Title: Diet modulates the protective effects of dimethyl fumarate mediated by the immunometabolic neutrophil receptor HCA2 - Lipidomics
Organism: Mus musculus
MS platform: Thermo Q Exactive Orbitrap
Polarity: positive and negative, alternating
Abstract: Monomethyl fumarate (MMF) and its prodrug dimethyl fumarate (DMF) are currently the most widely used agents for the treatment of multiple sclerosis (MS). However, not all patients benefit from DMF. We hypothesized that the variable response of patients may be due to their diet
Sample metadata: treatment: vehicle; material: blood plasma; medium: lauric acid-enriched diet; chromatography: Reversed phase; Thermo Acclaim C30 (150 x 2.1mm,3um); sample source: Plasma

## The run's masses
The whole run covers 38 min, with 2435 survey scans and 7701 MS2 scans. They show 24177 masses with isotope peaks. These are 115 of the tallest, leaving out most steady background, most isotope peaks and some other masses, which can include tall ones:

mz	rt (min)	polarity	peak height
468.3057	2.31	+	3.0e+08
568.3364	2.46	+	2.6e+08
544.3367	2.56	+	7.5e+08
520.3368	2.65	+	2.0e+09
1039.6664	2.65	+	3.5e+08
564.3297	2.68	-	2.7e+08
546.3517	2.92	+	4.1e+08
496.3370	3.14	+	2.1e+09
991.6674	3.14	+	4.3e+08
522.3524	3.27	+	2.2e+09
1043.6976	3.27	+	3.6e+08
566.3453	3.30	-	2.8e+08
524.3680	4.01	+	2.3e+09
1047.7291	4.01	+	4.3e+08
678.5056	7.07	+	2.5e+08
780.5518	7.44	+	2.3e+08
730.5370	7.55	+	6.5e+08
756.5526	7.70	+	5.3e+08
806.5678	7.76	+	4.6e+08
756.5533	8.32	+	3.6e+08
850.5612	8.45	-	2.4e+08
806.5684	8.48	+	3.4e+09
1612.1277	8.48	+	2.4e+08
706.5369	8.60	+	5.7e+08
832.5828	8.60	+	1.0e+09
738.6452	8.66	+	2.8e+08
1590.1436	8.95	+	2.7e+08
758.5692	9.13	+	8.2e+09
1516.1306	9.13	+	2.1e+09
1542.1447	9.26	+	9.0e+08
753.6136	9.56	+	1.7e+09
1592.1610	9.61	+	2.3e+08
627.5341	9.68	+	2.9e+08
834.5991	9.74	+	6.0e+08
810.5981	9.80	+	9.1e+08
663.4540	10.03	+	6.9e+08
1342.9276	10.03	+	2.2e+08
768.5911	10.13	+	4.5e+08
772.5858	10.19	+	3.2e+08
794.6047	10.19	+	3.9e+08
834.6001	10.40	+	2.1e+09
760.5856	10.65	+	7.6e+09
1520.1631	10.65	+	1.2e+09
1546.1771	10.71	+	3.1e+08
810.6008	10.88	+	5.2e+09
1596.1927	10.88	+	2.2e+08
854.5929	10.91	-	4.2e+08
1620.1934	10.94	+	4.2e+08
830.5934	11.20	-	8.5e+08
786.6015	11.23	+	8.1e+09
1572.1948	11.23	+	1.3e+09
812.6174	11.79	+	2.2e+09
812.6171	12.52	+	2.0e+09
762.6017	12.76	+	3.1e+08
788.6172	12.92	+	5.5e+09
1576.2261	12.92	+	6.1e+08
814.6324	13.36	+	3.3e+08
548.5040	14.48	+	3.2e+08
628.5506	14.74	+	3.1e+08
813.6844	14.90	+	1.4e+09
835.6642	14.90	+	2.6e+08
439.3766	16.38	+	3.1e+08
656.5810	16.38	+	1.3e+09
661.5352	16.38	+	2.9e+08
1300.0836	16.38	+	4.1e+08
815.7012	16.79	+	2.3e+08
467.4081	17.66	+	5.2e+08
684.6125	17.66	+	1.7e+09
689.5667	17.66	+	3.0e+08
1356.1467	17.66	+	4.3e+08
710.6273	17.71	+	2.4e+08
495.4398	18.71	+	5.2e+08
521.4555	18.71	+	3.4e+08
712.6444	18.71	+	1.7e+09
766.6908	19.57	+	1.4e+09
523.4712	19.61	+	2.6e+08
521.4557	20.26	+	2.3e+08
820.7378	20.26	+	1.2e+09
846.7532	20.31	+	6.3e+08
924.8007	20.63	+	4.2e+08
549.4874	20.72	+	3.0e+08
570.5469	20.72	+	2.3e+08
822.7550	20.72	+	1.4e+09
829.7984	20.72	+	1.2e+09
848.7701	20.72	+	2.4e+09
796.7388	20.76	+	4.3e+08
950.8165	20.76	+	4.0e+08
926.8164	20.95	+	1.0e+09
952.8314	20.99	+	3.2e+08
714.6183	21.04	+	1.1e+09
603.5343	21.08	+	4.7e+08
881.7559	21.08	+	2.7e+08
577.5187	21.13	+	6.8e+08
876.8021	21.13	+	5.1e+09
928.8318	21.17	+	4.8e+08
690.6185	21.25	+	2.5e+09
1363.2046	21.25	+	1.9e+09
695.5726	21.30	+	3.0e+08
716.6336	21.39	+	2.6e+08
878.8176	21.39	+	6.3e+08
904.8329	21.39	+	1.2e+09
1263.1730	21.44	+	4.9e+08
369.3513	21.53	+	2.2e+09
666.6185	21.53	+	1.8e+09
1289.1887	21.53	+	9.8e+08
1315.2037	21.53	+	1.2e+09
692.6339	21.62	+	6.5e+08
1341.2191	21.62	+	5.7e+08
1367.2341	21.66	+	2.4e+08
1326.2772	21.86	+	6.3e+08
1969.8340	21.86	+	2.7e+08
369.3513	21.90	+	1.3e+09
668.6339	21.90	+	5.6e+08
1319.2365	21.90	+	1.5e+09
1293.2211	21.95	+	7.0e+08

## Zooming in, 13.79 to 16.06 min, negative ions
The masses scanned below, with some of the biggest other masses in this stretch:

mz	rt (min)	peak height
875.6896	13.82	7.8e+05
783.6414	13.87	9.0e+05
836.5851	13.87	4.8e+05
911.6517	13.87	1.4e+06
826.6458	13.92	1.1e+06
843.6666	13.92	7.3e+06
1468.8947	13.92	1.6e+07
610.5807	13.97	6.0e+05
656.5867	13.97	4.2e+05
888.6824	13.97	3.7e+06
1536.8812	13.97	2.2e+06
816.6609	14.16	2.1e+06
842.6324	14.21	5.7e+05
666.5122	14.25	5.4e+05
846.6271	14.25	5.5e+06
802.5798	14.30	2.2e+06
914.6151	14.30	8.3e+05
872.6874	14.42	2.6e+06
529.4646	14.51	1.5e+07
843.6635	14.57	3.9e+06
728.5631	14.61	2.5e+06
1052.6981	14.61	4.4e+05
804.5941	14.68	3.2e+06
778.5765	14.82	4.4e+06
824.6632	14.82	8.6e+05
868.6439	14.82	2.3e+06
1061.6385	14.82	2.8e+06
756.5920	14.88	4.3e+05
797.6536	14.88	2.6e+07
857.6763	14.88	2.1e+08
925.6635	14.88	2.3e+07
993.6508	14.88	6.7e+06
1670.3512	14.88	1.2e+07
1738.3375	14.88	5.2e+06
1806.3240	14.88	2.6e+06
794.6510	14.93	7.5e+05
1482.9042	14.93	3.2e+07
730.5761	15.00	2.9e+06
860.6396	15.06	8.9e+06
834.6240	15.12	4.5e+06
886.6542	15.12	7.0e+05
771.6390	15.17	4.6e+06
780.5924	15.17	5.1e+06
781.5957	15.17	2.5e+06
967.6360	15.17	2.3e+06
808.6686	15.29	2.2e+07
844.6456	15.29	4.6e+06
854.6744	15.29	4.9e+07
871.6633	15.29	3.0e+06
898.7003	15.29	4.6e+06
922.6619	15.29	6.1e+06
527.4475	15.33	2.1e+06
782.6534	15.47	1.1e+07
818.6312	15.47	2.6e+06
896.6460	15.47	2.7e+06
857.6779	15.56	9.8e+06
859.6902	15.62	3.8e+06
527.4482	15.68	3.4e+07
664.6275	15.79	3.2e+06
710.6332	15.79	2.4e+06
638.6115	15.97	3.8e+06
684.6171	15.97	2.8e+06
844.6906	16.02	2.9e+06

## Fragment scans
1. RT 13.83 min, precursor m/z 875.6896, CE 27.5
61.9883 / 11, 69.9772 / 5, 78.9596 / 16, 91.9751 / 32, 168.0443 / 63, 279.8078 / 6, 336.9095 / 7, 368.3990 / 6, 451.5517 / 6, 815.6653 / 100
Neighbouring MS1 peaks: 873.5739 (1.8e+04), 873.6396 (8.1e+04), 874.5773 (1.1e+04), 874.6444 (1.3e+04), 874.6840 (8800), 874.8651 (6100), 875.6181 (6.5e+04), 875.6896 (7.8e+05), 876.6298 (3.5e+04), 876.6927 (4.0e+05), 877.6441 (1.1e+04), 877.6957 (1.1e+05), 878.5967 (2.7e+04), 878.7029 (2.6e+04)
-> Tentative composition C48H96N2O9P-. This scan alone may not settle the call.
Assigned peaks: 78.9596 O3P- | 168.0443 C4H11NO4P- | 815.6653 C46H92N2O7P- (C2H4O2 lost)

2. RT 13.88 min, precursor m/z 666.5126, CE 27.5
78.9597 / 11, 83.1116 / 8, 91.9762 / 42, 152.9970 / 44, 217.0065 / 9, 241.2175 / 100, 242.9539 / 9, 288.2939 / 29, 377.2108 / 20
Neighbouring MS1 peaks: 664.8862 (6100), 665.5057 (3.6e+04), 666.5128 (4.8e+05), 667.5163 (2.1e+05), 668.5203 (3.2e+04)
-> Tentative formulas, best first: C35H73NO8P- 0.26. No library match.

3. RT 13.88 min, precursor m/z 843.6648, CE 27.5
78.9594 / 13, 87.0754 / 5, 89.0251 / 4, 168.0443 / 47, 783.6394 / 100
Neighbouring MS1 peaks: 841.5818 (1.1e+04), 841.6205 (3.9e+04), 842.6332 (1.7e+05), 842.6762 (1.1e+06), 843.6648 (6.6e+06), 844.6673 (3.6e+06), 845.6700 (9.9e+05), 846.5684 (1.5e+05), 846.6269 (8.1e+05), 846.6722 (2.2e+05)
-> Likely the lipid SM 41:2;O2 (C46H91N2O6P, [M+HCOO]-).
Assigned peaks: 78.9594 O3P- | 89.0251 C3H5O3- | 168.0443 C4H11NO4P- | 783.6394 C45H88N2O6P- (C2H4O2 lost)

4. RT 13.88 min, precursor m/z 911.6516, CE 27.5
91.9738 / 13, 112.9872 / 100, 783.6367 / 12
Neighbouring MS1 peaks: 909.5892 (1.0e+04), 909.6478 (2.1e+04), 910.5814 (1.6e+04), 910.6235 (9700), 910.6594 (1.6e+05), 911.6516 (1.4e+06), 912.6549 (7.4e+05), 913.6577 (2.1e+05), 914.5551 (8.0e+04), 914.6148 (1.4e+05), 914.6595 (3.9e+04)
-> Elutes with scan 3, and the two masses fit one molecule, C46H91N2O6P, as [M+HCOO]- there and [M+HCOO+HCOONa]- here. That would make the ion C48H93N2NaO10P-.

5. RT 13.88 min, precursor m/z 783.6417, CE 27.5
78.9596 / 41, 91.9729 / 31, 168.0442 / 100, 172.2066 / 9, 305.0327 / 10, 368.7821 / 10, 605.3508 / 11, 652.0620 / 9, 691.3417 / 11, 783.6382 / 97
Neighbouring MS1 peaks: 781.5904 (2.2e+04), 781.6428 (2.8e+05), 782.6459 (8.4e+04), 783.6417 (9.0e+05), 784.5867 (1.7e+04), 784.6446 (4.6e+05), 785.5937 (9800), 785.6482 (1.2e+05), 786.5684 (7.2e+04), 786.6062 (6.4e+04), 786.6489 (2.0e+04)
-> Elutes with scan 3, whose fragments include this mass, so it may be a piece broken off in the ion source. Going by this scan only: Tentative composition C45H88N2O6P-. This ion alone may not settle the call.
Assigned peaks: 78.9596 O3P- | 168.0442 C4H11NO4P- | 172.2066 C11H26N- | 783.6382 precursor

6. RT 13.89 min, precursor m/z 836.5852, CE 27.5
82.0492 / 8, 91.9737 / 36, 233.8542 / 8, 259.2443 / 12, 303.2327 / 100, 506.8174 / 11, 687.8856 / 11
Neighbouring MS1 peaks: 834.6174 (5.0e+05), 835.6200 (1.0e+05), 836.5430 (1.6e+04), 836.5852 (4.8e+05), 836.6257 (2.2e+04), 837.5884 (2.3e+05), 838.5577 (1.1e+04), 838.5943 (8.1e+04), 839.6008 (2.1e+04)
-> C47H83NO9P-; most likely C46H82NO7P as [M+HCOO]-. No structure assigned. This scan alone may not settle the call.
Assigned peaks: 259.2443 C19H31- | 303.2327 C20H31O2-

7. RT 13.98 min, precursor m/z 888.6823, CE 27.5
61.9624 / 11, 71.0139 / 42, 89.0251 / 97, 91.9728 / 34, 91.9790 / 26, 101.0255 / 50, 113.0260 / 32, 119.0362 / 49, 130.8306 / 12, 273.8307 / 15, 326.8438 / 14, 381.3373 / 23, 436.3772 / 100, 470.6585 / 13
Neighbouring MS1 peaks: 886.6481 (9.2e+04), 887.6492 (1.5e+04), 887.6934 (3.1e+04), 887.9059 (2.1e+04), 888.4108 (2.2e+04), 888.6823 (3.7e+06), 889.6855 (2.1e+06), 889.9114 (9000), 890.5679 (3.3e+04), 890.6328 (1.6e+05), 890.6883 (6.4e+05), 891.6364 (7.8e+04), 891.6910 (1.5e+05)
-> Tentative composition C49H94NO12-. This scan alone may not settle the call.
Assigned peaks: 71.0139 C3H3O2- | 89.0251 C3H5O3- | 101.0255 C4H5O3- | 113.0260 C5H5O3- | 119.0362 C4H7O4- | 381.3373 C24H45O3- | 436.3772 C27H50NO3-

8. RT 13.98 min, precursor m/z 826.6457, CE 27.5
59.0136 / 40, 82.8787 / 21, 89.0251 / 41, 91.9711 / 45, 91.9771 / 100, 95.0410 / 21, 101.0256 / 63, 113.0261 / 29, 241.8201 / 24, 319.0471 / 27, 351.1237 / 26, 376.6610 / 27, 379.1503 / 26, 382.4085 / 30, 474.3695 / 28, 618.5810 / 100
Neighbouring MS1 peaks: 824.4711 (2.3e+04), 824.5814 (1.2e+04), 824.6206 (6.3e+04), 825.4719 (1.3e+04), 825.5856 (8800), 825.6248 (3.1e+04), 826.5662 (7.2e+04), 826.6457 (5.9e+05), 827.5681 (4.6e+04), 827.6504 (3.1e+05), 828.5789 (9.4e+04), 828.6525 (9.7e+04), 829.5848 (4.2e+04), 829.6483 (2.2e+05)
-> By mass alone: 113.0261 C5H5O3-, 59.0136 C2H3O2-. Often a marker: 113.0261 (hexuronic acid or hexose fragment); isomers are possible. No confident formula. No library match.

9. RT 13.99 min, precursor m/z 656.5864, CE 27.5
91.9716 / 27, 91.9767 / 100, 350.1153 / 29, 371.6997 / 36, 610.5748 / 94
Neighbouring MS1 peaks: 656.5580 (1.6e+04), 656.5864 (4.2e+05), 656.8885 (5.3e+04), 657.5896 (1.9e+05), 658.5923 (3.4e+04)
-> Tentative composition C39H78NO6-.
Assigned peaks: 610.5748 C38H76NO4- (CH2O2 lost)

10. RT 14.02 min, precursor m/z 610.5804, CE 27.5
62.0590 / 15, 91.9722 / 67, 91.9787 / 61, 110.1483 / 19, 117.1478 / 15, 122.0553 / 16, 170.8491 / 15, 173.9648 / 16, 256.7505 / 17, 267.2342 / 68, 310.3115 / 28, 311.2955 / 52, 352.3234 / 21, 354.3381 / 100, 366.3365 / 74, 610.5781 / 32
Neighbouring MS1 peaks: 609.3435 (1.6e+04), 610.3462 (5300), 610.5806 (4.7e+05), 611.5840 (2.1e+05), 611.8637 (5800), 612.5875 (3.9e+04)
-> Tentative composition C38H76NO4-. This ion alone may not settle the call.
Assigned peaks: 267.2342 C17H31O2- | 310.3115 C20H40NO- | 311.2955 C20H39O2- | 352.3234 C22H42NO2- | 354.3381 C22H44NO2- | 366.3365 C23H44NO2- | 610.5781 precursor

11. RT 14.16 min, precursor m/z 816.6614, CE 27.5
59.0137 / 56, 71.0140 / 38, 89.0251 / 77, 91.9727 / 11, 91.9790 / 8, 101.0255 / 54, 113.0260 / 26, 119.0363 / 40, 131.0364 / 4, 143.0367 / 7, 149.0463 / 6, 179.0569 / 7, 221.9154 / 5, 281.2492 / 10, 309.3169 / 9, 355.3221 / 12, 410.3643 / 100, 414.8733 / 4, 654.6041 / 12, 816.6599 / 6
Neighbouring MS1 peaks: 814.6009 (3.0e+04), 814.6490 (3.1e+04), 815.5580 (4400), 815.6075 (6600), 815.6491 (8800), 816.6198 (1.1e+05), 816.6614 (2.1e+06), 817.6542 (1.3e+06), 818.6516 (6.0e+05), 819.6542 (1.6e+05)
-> Tentatively the lipid HexCer 40:0;O4 (C46H91NO10, [M-H]-).
Assigned peaks: 59.0137 C2H3O2- | 71.0140 C3H3O2- | 89.0251 C3H5O3- | 101.0255 C4H5O3- | 113.0260 C5H5O3- | 119.0363 C4H7O4- | 131.0364 C5H7O4- | 143.0367 C6H7O4- | 149.0463 C5H9O5- | 179.0569 C6H11O6- | 281.2492 C18H33O2- | 309.3169 C21H41O- | 355.3221 C22H43O3- | 410.3643 C25H48NO3- | 654.6041 C40H80NO5- | 816.6599 precursor

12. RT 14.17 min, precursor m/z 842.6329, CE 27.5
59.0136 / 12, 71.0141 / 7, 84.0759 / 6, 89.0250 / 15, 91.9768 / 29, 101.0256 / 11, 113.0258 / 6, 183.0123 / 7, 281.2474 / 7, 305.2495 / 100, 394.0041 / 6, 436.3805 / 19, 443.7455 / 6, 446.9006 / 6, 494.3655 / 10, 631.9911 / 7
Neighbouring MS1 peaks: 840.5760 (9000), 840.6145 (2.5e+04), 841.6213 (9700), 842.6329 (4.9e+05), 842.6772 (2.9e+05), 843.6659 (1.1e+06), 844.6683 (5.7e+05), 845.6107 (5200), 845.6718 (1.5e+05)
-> By mass alone: 113.0258 C5H5O3-, 89.0250 C3H5O3-, 71.0141 C3H3O2-, 59.0136 C2H3O2-. Often a marker: 89.0250 (lactate); isomers are possible. No confident formula. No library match.

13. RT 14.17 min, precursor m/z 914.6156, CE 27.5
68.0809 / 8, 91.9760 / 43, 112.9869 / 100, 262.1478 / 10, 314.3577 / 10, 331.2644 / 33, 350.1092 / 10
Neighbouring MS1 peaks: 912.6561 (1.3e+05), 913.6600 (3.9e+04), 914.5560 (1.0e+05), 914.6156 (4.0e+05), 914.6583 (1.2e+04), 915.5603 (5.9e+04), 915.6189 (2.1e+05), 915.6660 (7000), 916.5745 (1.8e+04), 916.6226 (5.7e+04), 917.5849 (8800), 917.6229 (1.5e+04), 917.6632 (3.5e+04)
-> Tentative composition C47H90NNaO12P-. This ion alone may not settle the call.

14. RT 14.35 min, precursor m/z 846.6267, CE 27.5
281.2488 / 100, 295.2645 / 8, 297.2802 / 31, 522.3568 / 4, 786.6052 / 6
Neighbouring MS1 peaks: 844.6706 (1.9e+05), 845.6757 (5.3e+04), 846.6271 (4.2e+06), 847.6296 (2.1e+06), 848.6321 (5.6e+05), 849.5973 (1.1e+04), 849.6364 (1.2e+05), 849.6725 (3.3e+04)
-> [M+HCOO]- of PC 18:1_19:0, C45H88NO8P (rule-based lipid annotation).
Assigned peaks: 281.2488 C18H33O2- | 295.2645 C19H35O2- | 297.2802 C19H37O2- | 522.3568 C26H53NO7P- | 786.6052 C44H85NO8P- (C2H4O2 lost)

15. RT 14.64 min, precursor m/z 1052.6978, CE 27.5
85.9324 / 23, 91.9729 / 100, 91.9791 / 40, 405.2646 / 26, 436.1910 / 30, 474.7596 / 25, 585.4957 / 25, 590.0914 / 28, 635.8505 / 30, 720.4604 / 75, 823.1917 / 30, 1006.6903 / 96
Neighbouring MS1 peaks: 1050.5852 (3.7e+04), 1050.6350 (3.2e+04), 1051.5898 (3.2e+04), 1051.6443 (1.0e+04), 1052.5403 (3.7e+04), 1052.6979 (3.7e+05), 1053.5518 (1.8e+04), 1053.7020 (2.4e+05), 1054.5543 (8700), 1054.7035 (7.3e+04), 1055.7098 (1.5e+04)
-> Tentative composition C61H99NO11P-. Some main peaks are unassigned, so the spectrum may be mixed.

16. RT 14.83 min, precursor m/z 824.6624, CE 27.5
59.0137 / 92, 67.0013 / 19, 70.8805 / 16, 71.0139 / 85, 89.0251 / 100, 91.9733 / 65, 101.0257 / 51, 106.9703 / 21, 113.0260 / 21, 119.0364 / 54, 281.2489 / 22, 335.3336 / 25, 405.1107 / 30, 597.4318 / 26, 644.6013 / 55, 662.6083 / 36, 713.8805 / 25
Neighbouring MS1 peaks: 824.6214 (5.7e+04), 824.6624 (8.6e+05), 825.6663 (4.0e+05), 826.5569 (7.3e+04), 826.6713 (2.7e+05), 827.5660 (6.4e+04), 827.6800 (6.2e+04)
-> C48H90NO9-; most likely C48H91NO9 as [M-H]-. No structure assigned.
Assigned peaks: 59.0137 C2H3O2- | 71.0139 C3H3O2- | 89.0251 C3H5O3- | 101.0257 C4H5O3- | 113.0260 C5H5O3- | 119.0364 C4H7O4- | 281.2489 C18H33O2- | 335.3336 C23H43O- | 644.6013 C42H78NO3- | 662.6083 C42H80NO4-

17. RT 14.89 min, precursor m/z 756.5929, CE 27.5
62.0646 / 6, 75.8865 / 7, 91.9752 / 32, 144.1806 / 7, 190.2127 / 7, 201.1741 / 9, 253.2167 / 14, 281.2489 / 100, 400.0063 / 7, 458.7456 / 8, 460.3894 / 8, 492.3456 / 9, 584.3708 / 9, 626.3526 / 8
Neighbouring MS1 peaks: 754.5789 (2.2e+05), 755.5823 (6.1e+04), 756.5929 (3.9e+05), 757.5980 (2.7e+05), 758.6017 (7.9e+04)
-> C43H83NO7P-; most likely C43H84NO7P as [M-H]-. No structure assigned. Class: Glycerophospholipids.
Assigned peaks: 253.2167 C16H29O2- | 281.2489 C18H33O2- | 492.3456 C25H51NO6P-

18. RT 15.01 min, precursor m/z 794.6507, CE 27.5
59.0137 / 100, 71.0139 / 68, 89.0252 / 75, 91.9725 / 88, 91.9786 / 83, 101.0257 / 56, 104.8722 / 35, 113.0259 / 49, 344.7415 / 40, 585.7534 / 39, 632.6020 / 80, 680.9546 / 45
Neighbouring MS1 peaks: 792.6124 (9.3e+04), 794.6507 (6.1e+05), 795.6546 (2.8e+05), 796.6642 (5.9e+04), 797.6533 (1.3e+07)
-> Tentatively the lipid HexCer 41:2;O2 (C47H89NO8, [M-H]-).
Assigned peaks: 59.0137 C2H3O2- | 71.0139 C3H3O2- | 89.0252 C3H5O3- | 101.0257 C4H5O3- | 113.0259 C5H5O3- | 632.6020 C41H78NO3-

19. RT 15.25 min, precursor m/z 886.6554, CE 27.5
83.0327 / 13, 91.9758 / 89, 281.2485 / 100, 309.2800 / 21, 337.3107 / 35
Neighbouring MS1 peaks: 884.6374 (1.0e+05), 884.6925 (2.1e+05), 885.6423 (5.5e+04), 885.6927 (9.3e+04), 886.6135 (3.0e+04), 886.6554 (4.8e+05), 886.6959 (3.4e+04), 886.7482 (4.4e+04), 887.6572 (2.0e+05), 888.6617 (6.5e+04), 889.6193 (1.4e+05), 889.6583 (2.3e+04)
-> The ion is C49H93NO10P-. Class: Glycerophospholipids.
Assigned peaks: 281.2485 C18H33O2- | 309.2800 C20H37O2- | 337.3107 C22H41O2-

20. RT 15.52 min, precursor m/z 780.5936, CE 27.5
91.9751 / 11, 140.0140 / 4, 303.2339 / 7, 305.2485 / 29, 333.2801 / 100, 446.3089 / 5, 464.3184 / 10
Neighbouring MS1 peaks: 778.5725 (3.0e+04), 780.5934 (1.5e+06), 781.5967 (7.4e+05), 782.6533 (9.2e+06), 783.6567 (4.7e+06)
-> C45H83NO7P-; most likely C45H84NO7P as [M-H]-. No structure assigned.
Assigned peaks: 303.2339 C20H31O2- | 305.2485 C20H33O2- | 333.2801 C22H37O2- | 446.3089 C23H45NO5P- | 464.3184 C23H47NO6P-

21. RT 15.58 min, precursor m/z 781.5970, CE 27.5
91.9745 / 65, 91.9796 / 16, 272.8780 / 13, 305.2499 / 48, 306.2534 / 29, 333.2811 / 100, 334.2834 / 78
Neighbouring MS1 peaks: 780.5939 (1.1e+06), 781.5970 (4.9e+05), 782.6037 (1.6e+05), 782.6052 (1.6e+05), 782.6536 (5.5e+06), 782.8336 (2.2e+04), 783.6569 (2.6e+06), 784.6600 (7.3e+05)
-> Likely the lipid PE O-40:4 (C45H84NO7P, [M-H]-). What was isolated is the M+1 isotope of that ion.

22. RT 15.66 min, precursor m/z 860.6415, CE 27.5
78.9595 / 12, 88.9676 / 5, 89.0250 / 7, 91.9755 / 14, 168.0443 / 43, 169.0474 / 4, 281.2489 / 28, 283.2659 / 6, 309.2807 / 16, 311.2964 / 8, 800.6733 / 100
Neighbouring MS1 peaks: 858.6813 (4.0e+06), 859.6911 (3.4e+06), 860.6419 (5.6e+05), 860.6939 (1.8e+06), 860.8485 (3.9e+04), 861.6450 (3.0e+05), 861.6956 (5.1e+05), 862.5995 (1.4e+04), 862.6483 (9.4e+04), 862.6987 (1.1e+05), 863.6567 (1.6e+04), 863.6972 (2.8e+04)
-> Tentative composition C47H91NO10P-. The spectrum may be mixed.
Assigned peaks: 78.9595 O3P- | 89.0250 C3H5O3- | 168.0443 C4H11NO4P- | 281.2489 C18H33O2- | 283.2659 C18H35O2- | 309.2807 C20H37O2- | 311.2964 C20H39O2-

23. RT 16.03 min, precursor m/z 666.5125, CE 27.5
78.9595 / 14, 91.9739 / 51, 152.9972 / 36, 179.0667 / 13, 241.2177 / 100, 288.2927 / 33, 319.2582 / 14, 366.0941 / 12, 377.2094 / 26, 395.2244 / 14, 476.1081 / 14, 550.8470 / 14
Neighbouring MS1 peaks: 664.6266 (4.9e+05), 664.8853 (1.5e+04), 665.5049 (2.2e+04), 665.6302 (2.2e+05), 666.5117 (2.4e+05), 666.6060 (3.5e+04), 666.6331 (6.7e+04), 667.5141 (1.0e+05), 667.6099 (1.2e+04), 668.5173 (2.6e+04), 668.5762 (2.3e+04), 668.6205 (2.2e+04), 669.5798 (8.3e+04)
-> Tentative formulas, best first: C35H73NO8P- 0.25. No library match.

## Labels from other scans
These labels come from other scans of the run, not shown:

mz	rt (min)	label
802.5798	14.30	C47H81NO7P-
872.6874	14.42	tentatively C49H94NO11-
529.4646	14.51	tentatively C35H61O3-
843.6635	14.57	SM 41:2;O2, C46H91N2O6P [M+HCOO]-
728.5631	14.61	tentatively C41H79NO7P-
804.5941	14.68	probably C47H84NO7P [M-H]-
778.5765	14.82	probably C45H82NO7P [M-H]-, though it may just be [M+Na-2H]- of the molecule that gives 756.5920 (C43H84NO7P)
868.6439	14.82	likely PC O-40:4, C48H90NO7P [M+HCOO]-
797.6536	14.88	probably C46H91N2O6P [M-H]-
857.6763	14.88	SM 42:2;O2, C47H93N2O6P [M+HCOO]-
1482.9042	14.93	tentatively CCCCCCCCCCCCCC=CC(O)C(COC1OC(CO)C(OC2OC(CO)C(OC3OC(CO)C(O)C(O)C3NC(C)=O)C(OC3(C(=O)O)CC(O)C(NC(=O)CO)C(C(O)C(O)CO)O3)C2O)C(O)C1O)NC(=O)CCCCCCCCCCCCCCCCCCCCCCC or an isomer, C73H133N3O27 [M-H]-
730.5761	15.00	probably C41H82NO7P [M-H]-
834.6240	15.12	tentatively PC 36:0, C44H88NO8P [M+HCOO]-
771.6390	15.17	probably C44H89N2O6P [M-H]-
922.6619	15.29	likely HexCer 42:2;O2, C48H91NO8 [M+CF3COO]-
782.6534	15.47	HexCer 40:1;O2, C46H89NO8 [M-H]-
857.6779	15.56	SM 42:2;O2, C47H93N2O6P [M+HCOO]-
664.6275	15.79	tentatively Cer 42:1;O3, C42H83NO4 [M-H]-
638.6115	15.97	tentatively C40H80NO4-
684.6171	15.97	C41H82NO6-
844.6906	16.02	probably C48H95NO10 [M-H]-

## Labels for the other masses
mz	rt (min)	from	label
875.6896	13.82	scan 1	tentatively C48H96N2O9P-
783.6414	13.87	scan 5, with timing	C45H88N2O6P-, probably an in-source fragment of the molecule that gives 843.6666 (likely SM 41:2;O2)
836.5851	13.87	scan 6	probably C46H82NO7P [M+HCOO]-
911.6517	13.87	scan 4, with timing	probably [M+HCOO+HCOONa]- of the molecule that gives 843.6666 (likely SM 41:2;O2)
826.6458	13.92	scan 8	no label
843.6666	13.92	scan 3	likely SM 41:2;O2, C46H91N2O6P [M+HCOO]-
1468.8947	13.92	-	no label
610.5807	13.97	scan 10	tentatively C38H76NO4-
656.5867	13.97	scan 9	tentatively C39H78NO6-
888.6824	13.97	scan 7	tentatively C49H94NO12-
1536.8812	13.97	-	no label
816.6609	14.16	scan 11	tentatively HexCer 40:0;O4, C46H91NO10 [M-H]-
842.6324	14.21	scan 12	no label
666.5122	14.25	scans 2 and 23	no label
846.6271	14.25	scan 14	PC 18:1_19:0, C45H88NO8P [M+HCOO]-
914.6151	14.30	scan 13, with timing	probably [M+HCOO+HCOONa]- of the molecule that gives 846.6271 (PC 18:1_19:0)
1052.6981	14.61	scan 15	tentatively C61H99NO11P- (the spectrum may be mixed)
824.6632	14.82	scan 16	probably C48H91NO9 [M-H]-
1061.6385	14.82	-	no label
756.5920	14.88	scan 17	probably C43H84NO7P [M-H]-
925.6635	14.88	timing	probably [M+HCOO+HCOONa]- of the molecule that gives 857.6763 (SM 42:2;O2)
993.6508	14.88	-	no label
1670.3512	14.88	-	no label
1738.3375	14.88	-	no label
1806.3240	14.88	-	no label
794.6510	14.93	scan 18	tentatively HexCer 41:2;O2, C47H89NO8 [M-H]-
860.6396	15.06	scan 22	tentatively C47H91NO10P- (the spectrum may be mixed)
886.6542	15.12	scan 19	C49H93NO10P-
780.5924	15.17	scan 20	probably C45H84NO7P [M-H]-
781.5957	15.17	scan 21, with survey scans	probably an isotope peak of 780.5924
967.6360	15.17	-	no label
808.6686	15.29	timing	probably [M-H]- of the molecule that gives 922.6619 (likely HexCer 42:2;O2)
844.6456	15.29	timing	probably [M+Cl]- of the molecule that gives 922.6619 (likely HexCer 42:2;O2)
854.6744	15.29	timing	probably [M+HCOO]- of the molecule that gives 922.6619 (likely HexCer 42:2;O2)
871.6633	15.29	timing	probably [M+NO3]- of the molecule that gives 922.6619 (likely HexCer 42:2;O2)
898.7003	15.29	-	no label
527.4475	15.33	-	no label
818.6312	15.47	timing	probably [M+Cl]- of the molecule that gives 782.6534 (HexCer 40:1;O2)
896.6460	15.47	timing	probably [M+CF3COO]- of the molecule that gives 782.6534 (HexCer 40:1;O2)
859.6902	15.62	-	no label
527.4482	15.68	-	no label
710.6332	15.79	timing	probably [M+HCOO]- of the molecule that gives 664.6275 (tentatively Cer 42:1;O3)

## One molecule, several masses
- At 13.92 min, 3 masses probably come from one molecule, likely SM 41:2;O2 (C46H91N2O6P): 843.6666 [M+HCOO]-, 911.6517 [M+HCOO+HCOONa]- and 783.6414 fragment.
- At 14.25 min, 2 masses probably come from one molecule, PC 18:1_19:0 (C45H88NO8P): 846.6271 [M+HCOO]- and 914.6151 [M+HCOO+HCOONa]-.
- At 14.88 min, 2 masses probably come from one molecule, SM 42:2;O2 (C47H93N2O6P): 857.6763 [M+HCOO]- and 925.6635 [M+HCOO+HCOONa]-.
- At 15.29 min, 5 masses probably come from one molecule, likely HexCer 42:2;O2 (C48H91NO8): 922.6619 [M+CF3COO]-, 808.6686 [M-H]-, 854.6744 [M+HCOO]-, 844.6456 [M+Cl]- and 871.6633 [M+NO3]-.
- At 15.47 min, 3 masses probably come from one molecule, HexCer 40:1;O2 (C46H89NO8): 782.6534 [M-H]-, 818.6312 [M+Cl]- and 896.6460 [M+CF3COO]-.
- At 15.79 min, 2 masses probably come from one molecule, tentatively Cer 42:1;O3 (C42H83NO4): 664.6275 [M-H]- and 710.6332 [M+HCOO]-.